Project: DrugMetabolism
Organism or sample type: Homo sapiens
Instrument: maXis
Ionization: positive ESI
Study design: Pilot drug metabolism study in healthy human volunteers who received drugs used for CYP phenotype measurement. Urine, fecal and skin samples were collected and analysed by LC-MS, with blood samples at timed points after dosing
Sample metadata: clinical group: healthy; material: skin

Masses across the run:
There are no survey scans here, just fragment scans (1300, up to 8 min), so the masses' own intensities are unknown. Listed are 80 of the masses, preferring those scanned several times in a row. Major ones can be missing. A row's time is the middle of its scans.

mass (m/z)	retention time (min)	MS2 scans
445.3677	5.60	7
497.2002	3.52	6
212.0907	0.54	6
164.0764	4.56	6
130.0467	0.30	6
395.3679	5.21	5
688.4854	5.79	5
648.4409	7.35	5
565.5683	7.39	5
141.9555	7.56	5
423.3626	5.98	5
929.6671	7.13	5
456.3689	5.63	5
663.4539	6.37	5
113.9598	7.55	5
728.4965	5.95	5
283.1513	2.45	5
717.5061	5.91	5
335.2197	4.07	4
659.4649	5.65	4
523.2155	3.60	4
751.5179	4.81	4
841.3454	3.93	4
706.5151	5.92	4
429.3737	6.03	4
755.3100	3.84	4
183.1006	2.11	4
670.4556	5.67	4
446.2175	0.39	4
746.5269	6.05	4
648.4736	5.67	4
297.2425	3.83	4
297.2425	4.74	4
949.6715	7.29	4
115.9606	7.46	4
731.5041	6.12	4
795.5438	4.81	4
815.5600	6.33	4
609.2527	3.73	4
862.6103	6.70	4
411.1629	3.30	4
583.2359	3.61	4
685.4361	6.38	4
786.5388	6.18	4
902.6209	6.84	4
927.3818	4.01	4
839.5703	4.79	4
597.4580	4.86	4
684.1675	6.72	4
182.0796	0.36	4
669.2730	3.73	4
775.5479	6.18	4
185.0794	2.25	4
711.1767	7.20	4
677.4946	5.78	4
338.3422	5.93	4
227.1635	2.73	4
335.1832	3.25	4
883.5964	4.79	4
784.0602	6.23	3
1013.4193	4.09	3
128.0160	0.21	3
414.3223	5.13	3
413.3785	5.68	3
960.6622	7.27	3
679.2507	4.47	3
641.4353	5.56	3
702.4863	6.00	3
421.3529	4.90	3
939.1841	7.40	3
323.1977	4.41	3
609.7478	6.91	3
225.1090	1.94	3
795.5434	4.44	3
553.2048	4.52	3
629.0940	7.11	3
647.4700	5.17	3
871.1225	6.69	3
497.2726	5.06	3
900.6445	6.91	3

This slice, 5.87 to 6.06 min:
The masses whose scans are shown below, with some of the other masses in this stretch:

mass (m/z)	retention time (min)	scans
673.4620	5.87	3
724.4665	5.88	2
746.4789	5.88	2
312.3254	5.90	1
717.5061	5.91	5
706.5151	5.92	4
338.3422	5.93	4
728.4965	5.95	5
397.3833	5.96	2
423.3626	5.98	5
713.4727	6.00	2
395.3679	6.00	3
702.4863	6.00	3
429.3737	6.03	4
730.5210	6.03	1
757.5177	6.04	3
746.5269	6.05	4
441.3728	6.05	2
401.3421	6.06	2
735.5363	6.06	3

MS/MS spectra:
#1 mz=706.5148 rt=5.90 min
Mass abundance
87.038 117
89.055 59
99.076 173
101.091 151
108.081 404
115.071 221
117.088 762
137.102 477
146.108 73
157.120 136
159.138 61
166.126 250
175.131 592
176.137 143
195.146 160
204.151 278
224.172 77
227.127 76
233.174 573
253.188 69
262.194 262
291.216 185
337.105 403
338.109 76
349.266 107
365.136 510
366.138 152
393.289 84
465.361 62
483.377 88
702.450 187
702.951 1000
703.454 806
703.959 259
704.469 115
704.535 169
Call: Best ion formula, uncertain: C41H73NO6P+. Another ion of the same compound would help confirm this. Much of the strong signal is not assigned to this ion.

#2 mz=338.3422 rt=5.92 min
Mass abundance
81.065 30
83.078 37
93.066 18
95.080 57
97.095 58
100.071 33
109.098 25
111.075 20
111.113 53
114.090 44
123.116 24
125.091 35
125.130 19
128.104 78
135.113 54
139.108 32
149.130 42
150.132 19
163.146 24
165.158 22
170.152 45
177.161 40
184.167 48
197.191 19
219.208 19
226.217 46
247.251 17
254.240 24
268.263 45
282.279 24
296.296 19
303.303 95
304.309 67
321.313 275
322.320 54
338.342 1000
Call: Tentatively the lipid FA 22:1 amide (C22H43NO, [M+H]+). Estimated probability 0.58.
Peaks:
- 114.090 C6H12NO+
- 123.116 C9H15+
- 125.130 C9H17+
- 163.146 C12H19+
- 170.152 C10H20NO+ loss of C12H24
- 184.167 C11H22NO+ loss of C11H22
- 197.191 C13H25O+ loss of C9H19N
- 226.217 C14H28NO+ loss of C8H16
- 268.263 C17H34NO+ loss of C5H10
- 282.279 C18H36NO+ loss of C4H8
- 296.296 C19H38NO+ loss of C3H6
- 303.303 C22H39+ loss of H2O + NH3
- 321.313 C22H41O+ loss of NH3
- 338.342 C22H44NO+ precursor

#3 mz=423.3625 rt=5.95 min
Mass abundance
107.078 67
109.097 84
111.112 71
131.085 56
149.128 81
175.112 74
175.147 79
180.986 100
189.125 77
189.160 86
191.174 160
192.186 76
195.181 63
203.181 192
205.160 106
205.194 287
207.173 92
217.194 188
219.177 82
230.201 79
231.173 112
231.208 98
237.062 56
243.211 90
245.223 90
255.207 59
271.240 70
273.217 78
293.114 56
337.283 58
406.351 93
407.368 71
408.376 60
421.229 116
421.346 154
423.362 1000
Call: Best ion formula, uncertain: C30H47O+.

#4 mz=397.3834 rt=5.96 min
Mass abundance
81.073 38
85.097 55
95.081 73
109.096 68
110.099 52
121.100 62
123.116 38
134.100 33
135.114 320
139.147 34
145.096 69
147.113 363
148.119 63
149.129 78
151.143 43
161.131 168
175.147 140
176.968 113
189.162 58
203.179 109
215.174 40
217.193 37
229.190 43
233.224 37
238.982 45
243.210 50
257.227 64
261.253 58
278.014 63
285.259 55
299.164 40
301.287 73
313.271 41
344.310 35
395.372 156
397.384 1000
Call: Best ion formula, uncertain: C29H49+.

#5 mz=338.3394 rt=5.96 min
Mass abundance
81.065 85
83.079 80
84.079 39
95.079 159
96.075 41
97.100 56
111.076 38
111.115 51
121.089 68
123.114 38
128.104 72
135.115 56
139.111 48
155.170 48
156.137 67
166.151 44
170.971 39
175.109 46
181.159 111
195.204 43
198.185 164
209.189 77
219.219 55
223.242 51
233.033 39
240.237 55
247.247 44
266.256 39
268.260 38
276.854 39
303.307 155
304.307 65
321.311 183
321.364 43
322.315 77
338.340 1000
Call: Likely the lipid FA 22:1 amide (C22H43NO, [M+H]+).

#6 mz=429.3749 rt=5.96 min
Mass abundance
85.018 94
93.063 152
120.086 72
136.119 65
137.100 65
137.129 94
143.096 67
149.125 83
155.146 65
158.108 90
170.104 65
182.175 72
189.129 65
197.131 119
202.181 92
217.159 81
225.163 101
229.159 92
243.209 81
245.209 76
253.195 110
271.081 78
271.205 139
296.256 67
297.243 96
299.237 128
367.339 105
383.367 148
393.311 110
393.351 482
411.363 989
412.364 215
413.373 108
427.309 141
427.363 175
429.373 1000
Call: Best ion formula, uncertain: C29H49O2+. Estimated probability 0.81.
Peaks:
- 197.131 C15H17+
- 217.159 C15H21O+
- 225.163 C17H21+
- 229.159 C16H21O+
- 243.209 C18H27+ loss of C11H22O2
- 271.205 C19H27O+ loss of C10H22O
- 299.237 C21H31O+ loss of C8H18O
- 383.367 C28H47+ loss of CH2O2
- 393.351 C29H45+ loss of 2 H2O
- 411.363 C29H47O+ loss of H2O
- 429.373 C29H49O2+ precursor

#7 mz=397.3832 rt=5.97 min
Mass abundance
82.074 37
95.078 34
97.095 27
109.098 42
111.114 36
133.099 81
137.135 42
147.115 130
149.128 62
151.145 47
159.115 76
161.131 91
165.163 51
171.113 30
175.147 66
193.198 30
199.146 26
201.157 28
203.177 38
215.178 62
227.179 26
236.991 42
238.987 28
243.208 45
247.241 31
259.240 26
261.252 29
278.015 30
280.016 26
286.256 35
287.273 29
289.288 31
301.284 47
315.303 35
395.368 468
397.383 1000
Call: Best ion formula, uncertain: C29H49+.

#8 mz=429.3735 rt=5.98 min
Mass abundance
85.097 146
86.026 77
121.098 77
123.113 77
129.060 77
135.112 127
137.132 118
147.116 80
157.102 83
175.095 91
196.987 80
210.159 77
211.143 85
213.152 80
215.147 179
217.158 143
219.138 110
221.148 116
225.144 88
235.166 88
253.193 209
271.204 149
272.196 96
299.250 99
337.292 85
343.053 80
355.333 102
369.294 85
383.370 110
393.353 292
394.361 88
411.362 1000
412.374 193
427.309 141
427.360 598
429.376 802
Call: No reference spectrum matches. Ranked ion formulas (unconfirmed): C29H49O2+ 0.94. If C29H49O2+: assigned ions: 411.362 C29H47O+, 393.353 C29H45+, 355.333 C26H43+, 271.204 C19H27O+, 235.166 C15H23O2+, 219.138 C14H19O2+, 217.158 C15H21O+, 157.102 C12H13+, 147.116 C11H15+, 137.132 C10H17+. Precursor loses H2O to 411.362, 2 H2O to 393.353.

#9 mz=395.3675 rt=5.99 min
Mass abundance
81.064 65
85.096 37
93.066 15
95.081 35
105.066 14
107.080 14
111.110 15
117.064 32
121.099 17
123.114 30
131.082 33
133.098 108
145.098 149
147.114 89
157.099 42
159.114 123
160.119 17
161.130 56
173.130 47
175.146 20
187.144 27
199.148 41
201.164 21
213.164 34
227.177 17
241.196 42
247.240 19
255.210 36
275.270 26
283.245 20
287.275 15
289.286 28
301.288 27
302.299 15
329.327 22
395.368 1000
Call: Best ion formula, uncertain: C29H47+. A better scan would help confirm this.

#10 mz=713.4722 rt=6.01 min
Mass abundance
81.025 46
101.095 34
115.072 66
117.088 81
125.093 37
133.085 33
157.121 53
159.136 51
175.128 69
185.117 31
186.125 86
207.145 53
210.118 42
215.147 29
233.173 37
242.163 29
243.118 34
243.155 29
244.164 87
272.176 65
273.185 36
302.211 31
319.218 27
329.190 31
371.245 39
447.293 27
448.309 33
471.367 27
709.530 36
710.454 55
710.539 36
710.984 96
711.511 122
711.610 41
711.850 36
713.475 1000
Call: Best ion formula, uncertain: C37H71NaO9P+. Another ion of the same compound would help confirm this. Estimated probability 0.63.
Peaks:
- 101.095 C6H13O+
- 125.093 C6H14NaO+
- 157.121 C9H17O2+
- 159.136 C9H19O2+
- 185.117 C10H17O3+
- 233.173 C12H25O4+
- 243.155 C11H24NaO4+
- 273.185 C18H25O2+
- 713.475 C37H71NaO9P+ precursor

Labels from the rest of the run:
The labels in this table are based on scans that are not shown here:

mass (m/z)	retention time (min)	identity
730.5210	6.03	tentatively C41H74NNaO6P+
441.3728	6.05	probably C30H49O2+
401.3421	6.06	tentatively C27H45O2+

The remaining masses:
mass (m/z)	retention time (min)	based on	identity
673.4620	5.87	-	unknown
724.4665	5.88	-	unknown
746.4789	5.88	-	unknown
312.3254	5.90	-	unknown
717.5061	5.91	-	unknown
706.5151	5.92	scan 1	tentatively C41H73NO6P+ (the spectrum may be mixed)
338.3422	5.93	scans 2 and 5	likely FA 22:1 amide, C22H43NO [M+H]+, usually a lab contaminant
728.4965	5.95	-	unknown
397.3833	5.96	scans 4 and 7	tentatively C29H49+
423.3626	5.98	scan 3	tentatively C30H47O+
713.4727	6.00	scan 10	tentatively C37H71NaO9P+
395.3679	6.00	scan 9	tentatively C29H47+
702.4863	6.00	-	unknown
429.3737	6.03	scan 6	tentatively C29H49O2+
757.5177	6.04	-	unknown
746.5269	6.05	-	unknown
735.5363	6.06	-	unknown